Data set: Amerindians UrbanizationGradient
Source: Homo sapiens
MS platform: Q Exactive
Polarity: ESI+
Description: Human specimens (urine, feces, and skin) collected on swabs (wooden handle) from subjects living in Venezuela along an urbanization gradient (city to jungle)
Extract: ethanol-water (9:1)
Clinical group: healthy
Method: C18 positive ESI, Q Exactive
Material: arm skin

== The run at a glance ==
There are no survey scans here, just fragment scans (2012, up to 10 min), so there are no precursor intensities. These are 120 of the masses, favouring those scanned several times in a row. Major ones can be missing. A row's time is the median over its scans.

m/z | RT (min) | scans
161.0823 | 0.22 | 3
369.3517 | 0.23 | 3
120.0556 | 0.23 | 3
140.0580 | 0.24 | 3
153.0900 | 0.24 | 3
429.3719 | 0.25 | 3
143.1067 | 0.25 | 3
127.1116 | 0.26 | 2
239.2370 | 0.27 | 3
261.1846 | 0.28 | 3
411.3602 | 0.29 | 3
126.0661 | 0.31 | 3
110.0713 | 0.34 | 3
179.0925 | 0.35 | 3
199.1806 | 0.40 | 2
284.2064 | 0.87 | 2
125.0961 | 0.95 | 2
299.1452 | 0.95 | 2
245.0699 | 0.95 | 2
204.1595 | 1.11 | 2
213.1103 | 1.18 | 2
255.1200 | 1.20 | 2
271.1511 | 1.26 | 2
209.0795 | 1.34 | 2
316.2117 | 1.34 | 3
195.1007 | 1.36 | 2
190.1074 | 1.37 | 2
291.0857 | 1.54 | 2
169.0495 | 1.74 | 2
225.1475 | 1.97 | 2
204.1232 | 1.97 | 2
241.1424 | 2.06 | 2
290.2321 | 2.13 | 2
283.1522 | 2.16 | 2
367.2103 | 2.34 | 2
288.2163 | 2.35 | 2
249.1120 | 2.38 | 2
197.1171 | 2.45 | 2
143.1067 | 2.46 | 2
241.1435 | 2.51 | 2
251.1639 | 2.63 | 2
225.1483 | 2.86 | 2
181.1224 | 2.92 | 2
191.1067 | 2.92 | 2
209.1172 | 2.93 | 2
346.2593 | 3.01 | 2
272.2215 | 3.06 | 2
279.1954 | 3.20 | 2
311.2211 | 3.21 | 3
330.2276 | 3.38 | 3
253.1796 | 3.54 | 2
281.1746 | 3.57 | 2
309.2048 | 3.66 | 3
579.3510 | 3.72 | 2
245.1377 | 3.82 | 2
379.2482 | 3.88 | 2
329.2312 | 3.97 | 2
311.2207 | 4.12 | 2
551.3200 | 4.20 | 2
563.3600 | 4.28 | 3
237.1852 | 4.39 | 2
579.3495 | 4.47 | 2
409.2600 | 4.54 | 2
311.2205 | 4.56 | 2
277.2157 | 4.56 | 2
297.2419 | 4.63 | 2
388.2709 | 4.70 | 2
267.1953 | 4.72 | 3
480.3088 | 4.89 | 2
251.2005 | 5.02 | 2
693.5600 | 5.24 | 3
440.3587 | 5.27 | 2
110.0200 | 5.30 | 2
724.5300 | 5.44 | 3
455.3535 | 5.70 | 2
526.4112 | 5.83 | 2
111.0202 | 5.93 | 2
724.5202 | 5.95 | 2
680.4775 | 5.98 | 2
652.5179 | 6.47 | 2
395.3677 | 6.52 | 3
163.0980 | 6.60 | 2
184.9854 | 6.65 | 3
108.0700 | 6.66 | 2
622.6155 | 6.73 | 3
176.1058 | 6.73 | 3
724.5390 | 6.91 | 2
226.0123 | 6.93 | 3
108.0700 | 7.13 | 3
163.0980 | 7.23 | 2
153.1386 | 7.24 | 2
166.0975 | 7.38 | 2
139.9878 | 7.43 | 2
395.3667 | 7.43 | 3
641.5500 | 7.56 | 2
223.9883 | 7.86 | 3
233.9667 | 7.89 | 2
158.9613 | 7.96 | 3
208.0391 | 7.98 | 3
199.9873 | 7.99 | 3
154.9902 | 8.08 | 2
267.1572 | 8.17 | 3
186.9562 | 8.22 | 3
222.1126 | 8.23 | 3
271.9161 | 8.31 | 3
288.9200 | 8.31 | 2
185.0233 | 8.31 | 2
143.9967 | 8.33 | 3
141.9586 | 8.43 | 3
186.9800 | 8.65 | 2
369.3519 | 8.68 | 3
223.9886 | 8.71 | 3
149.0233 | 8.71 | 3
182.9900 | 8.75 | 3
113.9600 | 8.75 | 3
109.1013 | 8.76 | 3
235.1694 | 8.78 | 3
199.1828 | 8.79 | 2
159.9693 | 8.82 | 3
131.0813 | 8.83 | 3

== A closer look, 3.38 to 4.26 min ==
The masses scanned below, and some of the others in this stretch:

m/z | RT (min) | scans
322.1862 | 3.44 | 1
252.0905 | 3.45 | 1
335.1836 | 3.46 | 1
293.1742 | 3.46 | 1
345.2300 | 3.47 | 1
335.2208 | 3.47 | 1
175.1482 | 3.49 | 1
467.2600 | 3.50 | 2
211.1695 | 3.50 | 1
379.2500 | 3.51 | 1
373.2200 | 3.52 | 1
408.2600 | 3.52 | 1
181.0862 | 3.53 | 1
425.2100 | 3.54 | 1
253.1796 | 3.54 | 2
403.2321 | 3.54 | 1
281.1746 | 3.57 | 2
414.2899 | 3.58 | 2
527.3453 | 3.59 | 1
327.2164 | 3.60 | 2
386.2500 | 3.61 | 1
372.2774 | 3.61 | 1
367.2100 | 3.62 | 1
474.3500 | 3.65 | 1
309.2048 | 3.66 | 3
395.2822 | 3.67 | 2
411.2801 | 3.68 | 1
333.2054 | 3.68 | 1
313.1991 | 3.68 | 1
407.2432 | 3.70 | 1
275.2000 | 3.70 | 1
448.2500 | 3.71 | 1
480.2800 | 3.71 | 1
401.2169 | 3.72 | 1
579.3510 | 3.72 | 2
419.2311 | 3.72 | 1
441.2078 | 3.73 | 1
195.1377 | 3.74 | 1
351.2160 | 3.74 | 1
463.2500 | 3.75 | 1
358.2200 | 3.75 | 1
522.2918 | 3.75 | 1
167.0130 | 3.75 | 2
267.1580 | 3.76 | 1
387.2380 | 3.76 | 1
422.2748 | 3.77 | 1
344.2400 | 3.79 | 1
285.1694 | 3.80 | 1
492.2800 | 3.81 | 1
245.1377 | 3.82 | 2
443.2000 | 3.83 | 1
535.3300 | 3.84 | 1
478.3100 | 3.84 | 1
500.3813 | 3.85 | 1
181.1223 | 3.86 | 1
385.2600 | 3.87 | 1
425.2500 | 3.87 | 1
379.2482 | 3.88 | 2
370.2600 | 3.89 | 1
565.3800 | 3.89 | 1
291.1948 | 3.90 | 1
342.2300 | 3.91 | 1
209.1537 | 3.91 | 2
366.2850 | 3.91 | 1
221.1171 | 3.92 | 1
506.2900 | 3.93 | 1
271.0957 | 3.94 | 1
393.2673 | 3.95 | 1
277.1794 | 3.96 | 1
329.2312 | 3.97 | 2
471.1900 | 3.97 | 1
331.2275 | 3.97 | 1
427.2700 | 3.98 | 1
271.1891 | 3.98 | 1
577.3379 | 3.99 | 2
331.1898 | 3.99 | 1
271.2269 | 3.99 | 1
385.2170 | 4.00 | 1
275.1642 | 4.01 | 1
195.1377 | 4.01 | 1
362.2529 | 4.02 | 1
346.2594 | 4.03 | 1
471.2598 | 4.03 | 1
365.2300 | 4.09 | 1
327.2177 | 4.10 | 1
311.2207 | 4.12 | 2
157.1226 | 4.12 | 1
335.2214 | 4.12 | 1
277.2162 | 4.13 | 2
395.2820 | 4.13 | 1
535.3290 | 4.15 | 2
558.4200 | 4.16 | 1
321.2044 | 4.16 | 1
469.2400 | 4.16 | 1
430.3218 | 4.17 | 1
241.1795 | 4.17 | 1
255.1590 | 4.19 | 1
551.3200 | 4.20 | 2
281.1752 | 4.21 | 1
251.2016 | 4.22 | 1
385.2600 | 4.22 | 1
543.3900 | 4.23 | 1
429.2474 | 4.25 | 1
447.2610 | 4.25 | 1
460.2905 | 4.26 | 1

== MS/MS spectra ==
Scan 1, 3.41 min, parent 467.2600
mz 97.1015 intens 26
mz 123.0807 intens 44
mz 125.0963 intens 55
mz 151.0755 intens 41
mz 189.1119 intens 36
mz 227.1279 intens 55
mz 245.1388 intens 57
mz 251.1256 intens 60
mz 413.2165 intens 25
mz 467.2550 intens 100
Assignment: Low-mass fragments fit 97.1015 C7H13+.

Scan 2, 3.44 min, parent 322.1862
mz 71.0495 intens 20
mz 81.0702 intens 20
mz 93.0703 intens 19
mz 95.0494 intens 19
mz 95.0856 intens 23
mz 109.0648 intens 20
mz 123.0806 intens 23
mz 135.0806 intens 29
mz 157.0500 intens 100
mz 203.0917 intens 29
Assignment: Likely formula C14H24O7 ([M+NH4]+, ion C14H28NO7+).
Fragment ions:
  71.0495: C4H7O+
  81.0702: C6H9+
  93.0703: C7H9+
  95.0494: C6H7O+
  95.0856: C7H11+
  109.0648: C7H9O+
  135.0806: C9H11O+
  157.0500: C7H9O4+
  203.0917: C9H15O5+ loss of C5H13NO2

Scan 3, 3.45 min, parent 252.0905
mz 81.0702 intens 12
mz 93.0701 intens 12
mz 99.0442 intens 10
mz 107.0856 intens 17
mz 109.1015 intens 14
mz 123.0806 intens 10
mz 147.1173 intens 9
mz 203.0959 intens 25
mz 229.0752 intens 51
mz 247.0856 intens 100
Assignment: Low-mass fragments fit 147.1173 C11H15+, 109.1015 C8H13+, 107.0856 C8H11+, 99.0442 C5H7O2+, 93.0701 C7H9+, 81.0702 C6H9+.

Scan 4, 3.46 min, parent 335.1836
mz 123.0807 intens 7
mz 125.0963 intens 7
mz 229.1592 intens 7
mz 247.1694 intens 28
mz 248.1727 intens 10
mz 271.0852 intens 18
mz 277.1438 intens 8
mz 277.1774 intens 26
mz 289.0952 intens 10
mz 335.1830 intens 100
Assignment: No confident match or formula.

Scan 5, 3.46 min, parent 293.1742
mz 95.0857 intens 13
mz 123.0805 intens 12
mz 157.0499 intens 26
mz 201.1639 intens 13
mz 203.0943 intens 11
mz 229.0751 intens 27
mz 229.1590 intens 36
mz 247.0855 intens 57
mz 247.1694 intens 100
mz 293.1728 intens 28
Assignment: Tentative composition C17H25O4+. A better scan would help confirm this.
Fragment ions:
  95.0857: C7H11+ loss of C10H14O4
  157.0499: C7H9O4+ loss of C10H16
  201.1639: C15H21+ loss of C2H4O4
  229.1590: C16H21O+ loss of CH2O2 + H2O
  247.1694: C16H23O2+ loss of CH2O2
  293.1728: C17H25O4+ precursor

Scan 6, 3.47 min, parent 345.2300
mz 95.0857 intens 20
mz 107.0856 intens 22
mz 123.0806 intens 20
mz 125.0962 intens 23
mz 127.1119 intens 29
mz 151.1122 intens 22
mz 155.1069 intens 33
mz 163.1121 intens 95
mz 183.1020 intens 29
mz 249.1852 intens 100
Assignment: Low-mass fragments fit 155.1069 C9H15O2+, 151.1122 C10H15O+, 107.0856 C8H11+, 95.0857 C7H11+. Ranked ion formulas (unconfirmed): C17H34N2O3P+, score 0.25.

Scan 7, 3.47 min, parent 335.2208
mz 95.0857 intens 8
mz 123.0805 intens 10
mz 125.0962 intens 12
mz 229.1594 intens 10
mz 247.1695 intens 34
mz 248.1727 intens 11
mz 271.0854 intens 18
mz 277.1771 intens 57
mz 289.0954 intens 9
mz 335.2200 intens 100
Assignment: Tentative composition C18H32NaO4+.
Fragment ions:
  95.0857: C7H11+
  229.1594: C16H21O+
  247.1695: C16H23O2+
  277.1771: C15H26NaO3+ loss of C3H6O
  335.2200: C18H32NaO4+ precursor

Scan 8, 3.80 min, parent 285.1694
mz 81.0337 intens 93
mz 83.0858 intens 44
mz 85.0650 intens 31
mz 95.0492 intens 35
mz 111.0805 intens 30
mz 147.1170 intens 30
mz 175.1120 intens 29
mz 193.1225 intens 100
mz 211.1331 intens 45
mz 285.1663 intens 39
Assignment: The ion is C15H25O5+. Likely class: Fatty Acyls.
Fragment ions:
  81.0337: C5H5O+
  83.0858: C6H11+
  85.0650: C5H9O+
  95.0492: C6H7O+ loss of C9H18O4
  111.0805: C7H11O+ loss of C8H14O4
  147.1170: C11H15+ loss of C4H10O5
  175.1120: C12H15O+
  193.1225: C12H17O2+ loss of C3H8O3
  211.1331: C12H19O3+ loss of C3H6O2

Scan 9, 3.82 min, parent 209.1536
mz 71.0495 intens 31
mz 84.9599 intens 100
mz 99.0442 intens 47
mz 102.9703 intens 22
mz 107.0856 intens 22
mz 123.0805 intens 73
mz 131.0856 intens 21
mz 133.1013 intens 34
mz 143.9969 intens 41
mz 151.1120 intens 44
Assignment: Likely formula C13H20O2 ([M+H]+, ion C13H21O2+).
Fragment ions:
  71.0495: C4H7O+ loss of C9H14O
  99.0442: C5H7O2+ loss of C8H14
  107.0856: C8H11+ loss of C5H10O2
  131.0856: C10H11+
  151.1120: C10H15O+ loss of C3H6O
Chance of each structure for C13H20O2 [M+H]+:
  CC(=O)C=CC12OC1(C)CCCC2(C)C (10%)
  CC(=O)C=CC1C(C)=CC(O)CC1(C)C (6%)
  other (84%)

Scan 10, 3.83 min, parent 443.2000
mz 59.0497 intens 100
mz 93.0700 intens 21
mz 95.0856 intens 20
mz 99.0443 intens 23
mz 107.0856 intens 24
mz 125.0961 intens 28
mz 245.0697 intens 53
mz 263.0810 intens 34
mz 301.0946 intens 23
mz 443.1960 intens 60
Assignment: Low-mass fragments fit 107.0856 C8H11+, 99.0443 C5H7O2+, 95.0856 C7H11+, 93.0700 C7H9+, 59.0497 C3H7O+.

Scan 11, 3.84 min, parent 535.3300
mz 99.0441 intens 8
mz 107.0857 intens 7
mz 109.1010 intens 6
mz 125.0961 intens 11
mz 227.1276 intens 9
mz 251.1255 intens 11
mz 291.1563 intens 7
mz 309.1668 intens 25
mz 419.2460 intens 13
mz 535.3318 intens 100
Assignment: Low-mass fragments fit 109.1010 C8H13+, 107.0857 C8H11+.

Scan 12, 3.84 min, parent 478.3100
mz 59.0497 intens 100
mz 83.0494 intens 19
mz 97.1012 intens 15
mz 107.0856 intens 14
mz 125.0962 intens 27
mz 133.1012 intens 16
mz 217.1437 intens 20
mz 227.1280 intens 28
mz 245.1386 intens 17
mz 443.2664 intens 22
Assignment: Low-mass fragments fit 107.0856 C8H11+, 97.1012 C7H13+, 83.0494 C5H7O+, 59.0497 C3H7O+.

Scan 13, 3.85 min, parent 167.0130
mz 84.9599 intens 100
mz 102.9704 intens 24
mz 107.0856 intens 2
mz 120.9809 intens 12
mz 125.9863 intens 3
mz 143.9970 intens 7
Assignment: Likely inorganic or metal-containing ion.

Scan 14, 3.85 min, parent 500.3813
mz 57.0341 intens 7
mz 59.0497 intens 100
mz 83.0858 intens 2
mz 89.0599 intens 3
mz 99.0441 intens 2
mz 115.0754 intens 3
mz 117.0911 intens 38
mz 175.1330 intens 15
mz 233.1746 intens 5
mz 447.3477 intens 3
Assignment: Likely PPG (8), CC(O)COC(C)COC(C)COC(C)COC(C)COC(C)COC(C)COC(C)CO (C24H50O9, [M+NH4]+). Likely class: Organooxygen compounds.
Fragment ions:
  57.0341: C3H5O+
  59.0497: C3H7O+
  117.0911: C6H13O2+
  175.1330: C9H19O3+
  233.1746: C12H25O4+
Chance of each structure for C24H50O9 [M+NH4]+:
  PPG (8), CC(O)COC(C)COC(C)COC(C)COC(C)COC(C)COC(C)COC(C)CO (72%)
  CC(O)COC(C)COC(C)COC(C)COCC(C)OCC(C)OCC(C)OCC(C)O (6%)
  other (22%)

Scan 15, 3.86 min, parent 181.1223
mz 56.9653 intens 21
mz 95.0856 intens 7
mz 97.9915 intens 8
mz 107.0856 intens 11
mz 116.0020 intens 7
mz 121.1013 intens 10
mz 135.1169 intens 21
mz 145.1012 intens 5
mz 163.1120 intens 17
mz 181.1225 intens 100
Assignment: Tentatively Dihydroactinidiolide, CC1(C)CCCC2(C)OC(=O)C=C12 (C11H16O2, [M+H]+).
Fragment ions:
  95.0856: C7H11+ loss of C4H6O2
  107.0856: C8H11+ loss of C3H6O2
  135.1169: C10H15+ loss of CH2O2
  145.1012: C11H13+ loss of 2 H2O
  163.1120: C11H15O+ loss of H2O
  181.1225: C11H17O2+ precursor
Chance of each structure for C11H16O2 [M+H]+:
  Dihydroactinidiolide, CC1(C)CCCC2(C)OC(=O)C=C12 (53%)
  6,6,8-trimethyl-2-oxabicyclo[3.3.1]non-7-en-3-one, CC1=CC(C)(C)C2CC(=O)OC1C2 (3%)
  5-(but-3-en-1-yl)-3-propylfuran-2(5H)-one, C=CCCC1C=C(CCC)C(=O)O1 (3%)
  other (41%)

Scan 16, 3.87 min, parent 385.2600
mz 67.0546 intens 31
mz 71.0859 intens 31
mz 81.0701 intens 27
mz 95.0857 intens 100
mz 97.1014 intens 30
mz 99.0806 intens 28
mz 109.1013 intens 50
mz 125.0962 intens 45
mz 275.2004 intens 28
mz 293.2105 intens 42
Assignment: Tentative composition C21H37O6+.
Fragment ions:
  67.0546: C5H7+
  71.0859: C5H11+
  81.0701: C6H9+
  95.0857: C7H11+
  97.1014: C7H13+
  99.0806: C6H11O+
  109.1013: C8H13+
  275.2004: C18H27O2+
  293.2105: C18H29O3+ loss of C3H8O3

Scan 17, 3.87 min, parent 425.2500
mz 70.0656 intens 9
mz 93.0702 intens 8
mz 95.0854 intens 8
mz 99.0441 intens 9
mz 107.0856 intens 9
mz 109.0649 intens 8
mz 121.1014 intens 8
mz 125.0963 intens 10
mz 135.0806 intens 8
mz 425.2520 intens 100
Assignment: Low-mass fragments fit 107.0856 C8H11+, 95.0854 C7H11+, 93.0702 C7H9+, 70.0656 C4H8N+. Possible markers: 70.0656 (proline immonium). Ranked ion formulas (unconfirmed): C18H37N2O9+, score 0.15.

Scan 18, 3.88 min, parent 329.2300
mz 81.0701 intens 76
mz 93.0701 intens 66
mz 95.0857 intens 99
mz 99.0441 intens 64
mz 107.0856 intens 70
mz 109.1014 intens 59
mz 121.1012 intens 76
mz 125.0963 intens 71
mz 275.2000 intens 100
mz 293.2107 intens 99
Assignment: Tentative composition C18H33O5+.
Fragment ions:
  81.0701: C6H9+
  93.0701: C7H9+
  95.0857: C7H11+
  99.0441: C5H7O2+
  107.0856: C8H11+
  109.1014: C8H13+
  275.2000: C18H27O2+ loss of 3 H2O
  293.2107: C18H29O3+ loss of 2 H2O

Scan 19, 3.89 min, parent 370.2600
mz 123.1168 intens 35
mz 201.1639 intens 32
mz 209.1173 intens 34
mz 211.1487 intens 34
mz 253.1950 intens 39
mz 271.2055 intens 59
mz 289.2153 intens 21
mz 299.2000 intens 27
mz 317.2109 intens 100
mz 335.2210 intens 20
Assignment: Tentative composition C20H36NO5+.
Fragment ions:
  123.1168: C9H15+
  201.1639: C15H21+
  209.1173: C12H17O3+ loss of C8H19NO2
  253.1950: C19H25+
  271.2055: C19H27O+
  289.2153: C19H29O2+
  299.2000: C20H27O2+
  317.2109: C20H29O3+ loss of 2 H2O + NH3
  335.2210: C20H31O4+ loss of H2O + NH3

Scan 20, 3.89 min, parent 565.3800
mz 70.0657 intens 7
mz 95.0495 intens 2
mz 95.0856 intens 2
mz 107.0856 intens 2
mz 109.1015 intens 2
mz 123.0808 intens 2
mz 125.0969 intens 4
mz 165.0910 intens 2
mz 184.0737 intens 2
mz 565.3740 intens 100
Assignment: Low-mass fragments fit 109.1015 C8H13+, 107.0856 C8H11+, 95.0856 C7H11+, 95.0495 C6H7O+, 70.0657 C4H8N+. Possible markers: 70.0657 (proline immonium).

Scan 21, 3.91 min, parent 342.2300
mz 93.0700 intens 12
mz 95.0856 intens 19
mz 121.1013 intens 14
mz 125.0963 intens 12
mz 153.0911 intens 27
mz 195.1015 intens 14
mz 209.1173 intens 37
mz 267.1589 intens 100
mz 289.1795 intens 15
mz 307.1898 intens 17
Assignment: Low-mass fragments fit 95.0856 C7H11+, 93.0700 C7H9+.

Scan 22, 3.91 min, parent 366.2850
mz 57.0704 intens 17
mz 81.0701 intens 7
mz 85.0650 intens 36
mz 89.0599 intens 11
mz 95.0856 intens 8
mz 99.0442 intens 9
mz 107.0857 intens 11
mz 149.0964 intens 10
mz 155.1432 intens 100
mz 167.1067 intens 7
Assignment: Likely formula C18H36O6 ([M+NH4]+, ion C18H40NO6+). A better scan would help confirm this.
Fragment ions:
  57.0704: C4H9+
  81.0701: C6H9+
  85.0650: C5H9O+
  89.0599: C4H9O2+
  95.0856: C7H11+
  99.0442: C5H7O2+
  107.0857: C8H11+
  149.0964: C10H13O+
  155.1432: C10H19O+
  167.1067: C10H15O2+

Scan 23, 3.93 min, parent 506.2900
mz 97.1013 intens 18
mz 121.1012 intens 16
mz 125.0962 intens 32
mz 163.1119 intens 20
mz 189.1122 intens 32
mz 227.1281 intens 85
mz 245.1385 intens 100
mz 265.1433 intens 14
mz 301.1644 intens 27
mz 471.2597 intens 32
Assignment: Low-mass fragments fit 97.1013 C7H13+.

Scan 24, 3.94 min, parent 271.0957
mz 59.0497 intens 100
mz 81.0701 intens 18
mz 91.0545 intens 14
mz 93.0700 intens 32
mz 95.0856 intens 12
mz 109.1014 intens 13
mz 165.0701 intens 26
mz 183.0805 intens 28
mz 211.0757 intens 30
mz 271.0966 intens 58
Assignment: The ion is C16H15O4+.
Fragment ions:
  59.0497: C3H7O+
  81.0701: C6H9+ loss of C10H6O4
  91.0545: C7H7+ loss of C9H8O4
  93.0700: C7H9+ loss of C9H6O4
  165.0701: C13H9+ loss of C3H6O4
  183.0805: C13H11O+ loss of C3H4O3
  211.0757: C14H11O2+ loss of C2H4O2
  271.0966: C16H15O4+ precursor

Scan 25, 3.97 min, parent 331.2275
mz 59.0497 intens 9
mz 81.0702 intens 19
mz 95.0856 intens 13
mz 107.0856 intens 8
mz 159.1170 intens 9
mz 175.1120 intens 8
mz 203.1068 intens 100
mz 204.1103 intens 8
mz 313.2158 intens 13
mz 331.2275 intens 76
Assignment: The ion is C21H31O3+. Possibly formed in the source.
Fragment ions:
  59.0497: C3H7O+
  81.0702: C6H9+
  95.0856: C7H11+
  107.0856: C8H11+
  159.1170: C12H15+ loss of C9H16O3
  175.1120: C12H15O+ loss of C9H16O2
  203.1068: C13H15O2+ loss of C8H16O
  313.2158: C21H29O2+ loss of H2O
  331.2275: C21H31O3+ precursor

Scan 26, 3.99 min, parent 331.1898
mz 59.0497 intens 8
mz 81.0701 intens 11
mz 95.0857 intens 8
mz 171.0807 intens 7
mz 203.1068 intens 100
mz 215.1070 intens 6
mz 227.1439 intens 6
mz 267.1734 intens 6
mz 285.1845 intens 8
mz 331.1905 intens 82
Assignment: The ion is C20H27O4+. Likely class: Prenol lipids.
Fragment ions:
  59.0497: C3H7O+
  81.0701: C6H9+
  95.0857: C7H11+
  171.0807: C12H11O+ loss of C8H16O3
  203.1068: C13H15O2+ loss of C7H12O2
  215.1070: C14H15O2+ loss of C6H12O2
  227.1439: C16H19O+ loss of C4H8O3
  267.1734: C19H23O+ loss of CH2O2 + H2O
  285.1845: C19H25O2+ loss of CH2O2
  331.1905: C20H27O4+ precursor

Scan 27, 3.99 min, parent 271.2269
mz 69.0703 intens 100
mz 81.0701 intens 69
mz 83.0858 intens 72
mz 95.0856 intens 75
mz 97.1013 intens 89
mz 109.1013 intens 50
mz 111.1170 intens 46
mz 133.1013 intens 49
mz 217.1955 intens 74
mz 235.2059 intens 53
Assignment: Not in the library, but it fragments like 16-hydroxypalmitic acid (O=C(O)CCCCCCCCCCCCCCCO) offset by -2.0157 = -H2. Formula C16H30O3, [M+H]+. Reads as two fewer hydrogens (one more ring or double bond). The formula is firmer than the structure.
Fragment ions:
  69.0703: C5H9+
  81.0701: C6H9+ loss of C10H22O3
  83.0858: C6H11+ loss of C10H20O3
  95.0856: C7H11+ loss of C9H20O3
  97.1013: C7H13+ loss of C9H18O3
  109.1013: C8H13+ loss of C8H18O3
  111.1170: C8H15+ loss of C8H16O3
  217.1955: C16H25+ loss of 3 H2O
  235.2059: C16H27O+ loss of 2 H2O

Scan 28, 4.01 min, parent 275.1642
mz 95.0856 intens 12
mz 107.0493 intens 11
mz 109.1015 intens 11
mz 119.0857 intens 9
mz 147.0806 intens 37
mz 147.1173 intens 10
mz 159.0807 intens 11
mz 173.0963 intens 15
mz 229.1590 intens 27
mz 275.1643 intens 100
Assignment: The ion is C17H23O3+. Possibly formed in the source.
Fragment ions:
  95.0856: C7H11+ loss of C10H12O3
  107.0493: C7H7O+ loss of C10H16O2
  109.1015: C8H13+ loss of C9H10O3
  119.0857: C9H11+ loss of C8H12O3
  147.0806: C10H11O+ loss of C7H12O2
  147.1173: C11H15+ loss of C6H8O3
  159.0807: C11H11O+ loss of C6H12O2
  173.0963: C12H13O+ loss of C5H10O2
  229.1590: C16H21O+ loss of CH2O2
  275.1643: C17H23O3+ precursor

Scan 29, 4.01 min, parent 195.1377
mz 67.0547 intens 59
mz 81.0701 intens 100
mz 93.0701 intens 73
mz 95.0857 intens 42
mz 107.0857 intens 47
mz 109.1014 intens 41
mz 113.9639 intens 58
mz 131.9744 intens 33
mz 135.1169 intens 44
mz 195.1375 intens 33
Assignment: The ion is C12H19O2+.
Fragment ions:
  67.0547: C5H7+ loss of C7H12O2
  81.0701: C6H9+ loss of C6H10O2
  93.0701: C7H9+ loss of C5H10O2
  95.0857: C7H11+ loss of C5H8O2
  107.0857: C8H11+ loss of C4H8O2
  109.1014: C8H13+ loss of C4H6O2
  135.1169: C10H15+ loss of C2H4O2
  195.1375: C12H19O2+ precursor

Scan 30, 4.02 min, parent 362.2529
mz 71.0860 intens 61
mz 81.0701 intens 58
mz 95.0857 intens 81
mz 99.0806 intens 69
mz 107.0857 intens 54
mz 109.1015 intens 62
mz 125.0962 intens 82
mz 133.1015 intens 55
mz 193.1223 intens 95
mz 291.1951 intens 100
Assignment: Likely formula C18H32O6 ([M+NH4]+, ion C18H36NO6+).
Fragment ions:
  71.0860: C5H11+
  81.0701: C6H9+
  95.0857: C7H11+
  99.0806: C6H11O+
  107.0857: C8H11+
  109.1015: C8H13+
  193.1223: C12H17O2+
  291.1951: C18H27O3+

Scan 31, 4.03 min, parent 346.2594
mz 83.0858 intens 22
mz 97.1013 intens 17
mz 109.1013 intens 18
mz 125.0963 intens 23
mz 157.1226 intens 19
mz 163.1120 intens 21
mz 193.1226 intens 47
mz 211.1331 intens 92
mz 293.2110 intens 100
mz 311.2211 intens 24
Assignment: Likely formula C18H32O5 ([M+NH4]+, ion C18H36NO5+).
Fragment ions:
  83.0858: C6H11+
  97.1013: C7H13+
  109.1013: C8H13+
  157.1226: C9H17O2+ loss of C9H19NO3
  163.1120: C11H15O+
  293.2110: C18H29O3+ loss of 2 H2O + NH3
  311.2211: C18H31O4+ loss of H2O + NH3

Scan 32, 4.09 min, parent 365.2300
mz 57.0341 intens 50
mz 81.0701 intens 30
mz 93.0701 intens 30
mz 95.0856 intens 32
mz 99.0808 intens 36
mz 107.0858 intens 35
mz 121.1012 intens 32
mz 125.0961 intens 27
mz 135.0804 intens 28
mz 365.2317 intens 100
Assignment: The ion is C21H33O5+.
Fragment ions:
  57.0341: C3H5O+
  81.0701: C6H9+
  93.0701: C7H9+
  95.0856: C7H11+
  99.0808: C6H11O+
  107.0858: C8H11+
  135.0804: C9H11O+
  365.2317: C21H33O5+ precursor

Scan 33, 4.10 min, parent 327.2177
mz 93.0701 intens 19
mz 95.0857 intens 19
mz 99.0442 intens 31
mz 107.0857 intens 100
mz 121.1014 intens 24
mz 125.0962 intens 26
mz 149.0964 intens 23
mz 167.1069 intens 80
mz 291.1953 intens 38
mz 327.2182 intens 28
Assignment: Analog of FA 18:4;O; mass difference +34.0055, +H2O2. That gives C18H30O5 ([M+H]+). The link is tentative.
Fragment ions:
  93.0701: C7H9+
  95.0857: C7H11+
  107.0857: C8H11+
  149.0964: C10H13O+ loss of C8H18O4
  167.1069: C10H15O2+ loss of C8H16O3
  291.1953: C18H27O3+ loss of 2 H2O
  327.2182: C18H31O5+ precursor

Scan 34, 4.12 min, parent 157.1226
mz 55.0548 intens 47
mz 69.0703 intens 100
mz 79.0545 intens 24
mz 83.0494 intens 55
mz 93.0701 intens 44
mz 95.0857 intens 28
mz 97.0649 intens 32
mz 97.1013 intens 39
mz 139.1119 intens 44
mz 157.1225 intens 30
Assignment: The ion is C9H17O2+. Likely class: Lactones.
Fragment ions:
  55.0548: C4H7+ loss of C5H10O2
  69.0703: C5H9+ loss of C4H8O2
  79.0545: C6H7+
  83.0494: C5H7O+ loss of C4H10O
  93.0701: C7H9+
  95.0857: C7H11+ loss of C2H6O2
  97.0649: C6H9O+ loss of C3H8O
  97.1013: C7H13+ loss of C2H4O2
  139.1119: C9H15O+ loss of H2O
  157.1225: C9H17O2+ precursor

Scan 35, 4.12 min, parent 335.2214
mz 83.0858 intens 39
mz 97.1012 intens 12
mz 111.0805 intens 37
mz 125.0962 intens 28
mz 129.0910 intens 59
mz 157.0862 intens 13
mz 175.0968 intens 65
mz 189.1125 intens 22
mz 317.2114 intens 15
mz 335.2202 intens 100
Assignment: Tentative composition C20H31O4+.
Fragment ions:
  83.0858: C6H11+
  97.1012: C7H13+
  111.0805: C7H11O+
  129.0910: C7H13O2+
  157.0862: C8H13O3+ loss of C12H18O
  175.0968: C8H15O4+ loss of C12H16
  189.1125: C9H17O4+ loss of C11H14
  317.2114: C20H29O3+ loss of H2O
  335.2202: C20H31O4+ precursor

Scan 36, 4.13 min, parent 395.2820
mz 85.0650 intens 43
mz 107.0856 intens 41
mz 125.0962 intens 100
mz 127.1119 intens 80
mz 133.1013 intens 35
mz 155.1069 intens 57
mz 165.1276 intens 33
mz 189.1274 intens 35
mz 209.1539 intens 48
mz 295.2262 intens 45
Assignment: The ion is C23H39O5+.
Fragment ions:
  85.0650: C5H9O+
  107.0856: C8H11+
  127.1119: C8H15O+
  155.1069: C9H15O2+
  165.1276: C11H17O+
  189.1274: C13H17O+
  209.1539: C13H21O2+ loss of C10H18O3
  295.2262: C18H31O3+ loss of C5H8O2

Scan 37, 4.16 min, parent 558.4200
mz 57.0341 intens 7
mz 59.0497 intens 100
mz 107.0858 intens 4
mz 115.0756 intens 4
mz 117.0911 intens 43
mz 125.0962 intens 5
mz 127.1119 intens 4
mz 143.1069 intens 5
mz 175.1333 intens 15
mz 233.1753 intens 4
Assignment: [M+NH4]+ of C27H56O10: PPG (9), CC(O)COC(C)COC(C)COC(C)COC(C)COC(C)COC(C)COC(C)COC(C)CO. Likely class: Organooxygen compounds.
Fragment ions:
  57.0341: C3H5O+
  59.0497: C3H7O+
  107.0858: C8H11+
  115.0756: C6H11O2+
  117.0911: C6H13O2+
  127.1119: C8H15O+
  143.1069: C8H15O2+
  175.1333: C9H19O3+
  233.1753: C12H25O4+
Chance of each structure for C27H56O10 [M+NH4]+:
  PPG (9), CC(O)COC(C)COC(C)COC(C)COC(C)COC(C)COC(C)COC(C)COC(C)CO (91%)
  other (9%)

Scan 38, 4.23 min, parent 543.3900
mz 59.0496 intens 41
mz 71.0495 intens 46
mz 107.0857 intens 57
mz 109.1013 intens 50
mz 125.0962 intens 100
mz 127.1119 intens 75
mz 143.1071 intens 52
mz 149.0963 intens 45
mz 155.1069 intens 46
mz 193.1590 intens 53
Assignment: Tentative composition C30H55O8+.
Fragment ions:
  59.0496: C3H7O+
  71.0495: C4H7O+
  107.0857: C8H11+
  109.1013: C8H13+
  127.1119: C8H15O+
  143.1071: C8H15O2+
  149.0963: C10H13O+
  155.1069: C9H15O2+
  193.1590: C13H21O+
Chance of each structure for C30H54O8 [M+H]+:
  CC(C)(O)C1CCC(C)(C2CCC(C)(C(O)CCC(O)C3(C)CCC(C4(C)CCC(C(C)(C)O)O4)O3)O2)O1 (7%)
  CC(C)(O)C1CCC(C)(C(O)CCC(C)(O)C2CCC3OC(C4(C)CCC(C(C)(C)O)O4)CCC3(C)O2)O1 (in silico) (7%)
  other (86%)

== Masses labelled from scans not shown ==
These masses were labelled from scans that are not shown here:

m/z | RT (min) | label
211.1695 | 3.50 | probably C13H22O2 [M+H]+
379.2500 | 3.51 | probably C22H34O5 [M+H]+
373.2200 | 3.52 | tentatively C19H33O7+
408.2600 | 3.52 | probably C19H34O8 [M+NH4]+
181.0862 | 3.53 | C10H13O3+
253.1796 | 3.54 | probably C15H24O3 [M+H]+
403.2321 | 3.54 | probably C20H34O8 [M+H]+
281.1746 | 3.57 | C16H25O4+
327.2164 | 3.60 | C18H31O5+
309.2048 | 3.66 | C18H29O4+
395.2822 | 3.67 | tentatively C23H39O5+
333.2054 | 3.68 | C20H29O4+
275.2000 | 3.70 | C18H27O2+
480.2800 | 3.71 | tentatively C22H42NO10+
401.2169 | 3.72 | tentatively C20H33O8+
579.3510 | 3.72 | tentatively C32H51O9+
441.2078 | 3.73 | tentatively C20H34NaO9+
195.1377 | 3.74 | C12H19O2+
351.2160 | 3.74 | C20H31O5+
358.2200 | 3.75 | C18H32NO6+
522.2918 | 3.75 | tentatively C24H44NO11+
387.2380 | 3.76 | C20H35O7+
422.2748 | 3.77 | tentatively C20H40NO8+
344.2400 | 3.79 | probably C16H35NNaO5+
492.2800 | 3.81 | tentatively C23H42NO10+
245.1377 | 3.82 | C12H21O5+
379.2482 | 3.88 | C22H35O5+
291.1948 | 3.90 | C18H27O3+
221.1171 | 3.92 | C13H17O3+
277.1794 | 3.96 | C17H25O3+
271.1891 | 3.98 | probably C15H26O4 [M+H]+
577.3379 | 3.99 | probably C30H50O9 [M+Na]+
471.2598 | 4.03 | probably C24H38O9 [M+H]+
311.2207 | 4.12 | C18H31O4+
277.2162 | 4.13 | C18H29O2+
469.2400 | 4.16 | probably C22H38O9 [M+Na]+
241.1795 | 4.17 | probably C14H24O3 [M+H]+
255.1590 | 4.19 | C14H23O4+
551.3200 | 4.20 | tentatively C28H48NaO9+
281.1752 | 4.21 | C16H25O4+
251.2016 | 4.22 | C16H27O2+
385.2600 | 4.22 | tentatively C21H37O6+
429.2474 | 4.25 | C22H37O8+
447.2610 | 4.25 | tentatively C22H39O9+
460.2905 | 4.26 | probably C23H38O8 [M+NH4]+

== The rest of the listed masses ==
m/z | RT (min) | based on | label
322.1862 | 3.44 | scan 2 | probably C14H24O7 [M+NH4]+
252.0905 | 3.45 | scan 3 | not assigned
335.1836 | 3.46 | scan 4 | not assigned
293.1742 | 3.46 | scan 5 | tentatively C17H25O4+
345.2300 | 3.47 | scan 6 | not assigned
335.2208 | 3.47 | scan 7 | tentatively C18H32NaO4+
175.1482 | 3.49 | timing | probably [M+H-2H2O]+ of the molecule that gives 211.1695 (C13H22O2)
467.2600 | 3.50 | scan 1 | not assigned
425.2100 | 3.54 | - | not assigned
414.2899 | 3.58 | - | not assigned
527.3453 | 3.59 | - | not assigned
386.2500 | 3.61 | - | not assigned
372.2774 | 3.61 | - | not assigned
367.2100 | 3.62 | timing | probably [M+H-2H2O]+ of the molecule that gives 403.2321 (C20H34O8)
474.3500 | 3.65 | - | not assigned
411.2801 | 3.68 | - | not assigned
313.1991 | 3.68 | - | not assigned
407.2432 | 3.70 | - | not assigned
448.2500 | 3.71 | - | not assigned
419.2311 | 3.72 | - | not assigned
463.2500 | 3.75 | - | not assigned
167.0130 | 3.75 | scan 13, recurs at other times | probably an inorganic or metal-containing ion (perhaps background, or a peak's tail)
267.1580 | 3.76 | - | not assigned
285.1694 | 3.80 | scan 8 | C15H25O5+
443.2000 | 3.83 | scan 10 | not assigned
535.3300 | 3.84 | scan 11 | not assigned
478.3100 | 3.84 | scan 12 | not assigned
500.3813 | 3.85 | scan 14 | likely PPG (8), C24H50O9 [M+NH4]+, usually a lab contaminant
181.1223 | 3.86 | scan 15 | tentatively Dihydroactinidiolide, C11H16O2 [M+H]+
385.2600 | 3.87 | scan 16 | tentatively C21H37O6+
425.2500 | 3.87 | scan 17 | not assigned
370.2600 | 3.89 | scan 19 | tentatively C20H36NO5+
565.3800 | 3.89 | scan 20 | not assigned
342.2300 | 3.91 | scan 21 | not assigned
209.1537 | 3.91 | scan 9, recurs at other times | probably C13H20O2 [M+H]+ (perhaps background, or a peak's tail)
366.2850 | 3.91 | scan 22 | probably C18H36O6 [M+NH4]+
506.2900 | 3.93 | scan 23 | not assigned
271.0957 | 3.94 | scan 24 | C16H15O4+
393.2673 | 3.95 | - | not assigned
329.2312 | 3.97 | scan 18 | tentatively C18H33O5+
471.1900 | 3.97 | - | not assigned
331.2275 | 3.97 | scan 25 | C21H31O3+
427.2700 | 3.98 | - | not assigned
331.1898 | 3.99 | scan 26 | C20H27O4+
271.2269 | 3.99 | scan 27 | probably C16H30O3 [M+H]+
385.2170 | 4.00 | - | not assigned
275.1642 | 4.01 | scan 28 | C17H23O3+
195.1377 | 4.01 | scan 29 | C12H19O2+
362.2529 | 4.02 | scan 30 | probably C18H32O6 [M+NH4]+
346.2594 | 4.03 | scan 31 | probably C18H32O5 [M+NH4]+
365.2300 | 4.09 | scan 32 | C21H33O5+
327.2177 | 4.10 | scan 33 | probably C18H30O5 [M+H]+
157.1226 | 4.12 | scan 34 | C9H17O2+
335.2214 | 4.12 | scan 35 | tentatively C20H31O4+
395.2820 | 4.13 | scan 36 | C23H39O5+
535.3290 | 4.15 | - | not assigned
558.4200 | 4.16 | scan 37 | PPG (9), C27H56O10 [M+NH4]+, usually a lab contaminant
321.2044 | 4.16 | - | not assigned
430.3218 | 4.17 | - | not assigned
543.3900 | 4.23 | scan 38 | tentatively C30H55O8+

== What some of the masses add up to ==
- At 3.50 min, 2 masses probably come from one molecule, C13H22O2: 211.1695 [M+H]+ and 175.1482 [M+H-2H2O]+.
- At 3.54 min, 2 masses probably come from one molecule, C20H34O8: 403.2321 [M+H]+ and 367.2100 [M+H-2H2O]+.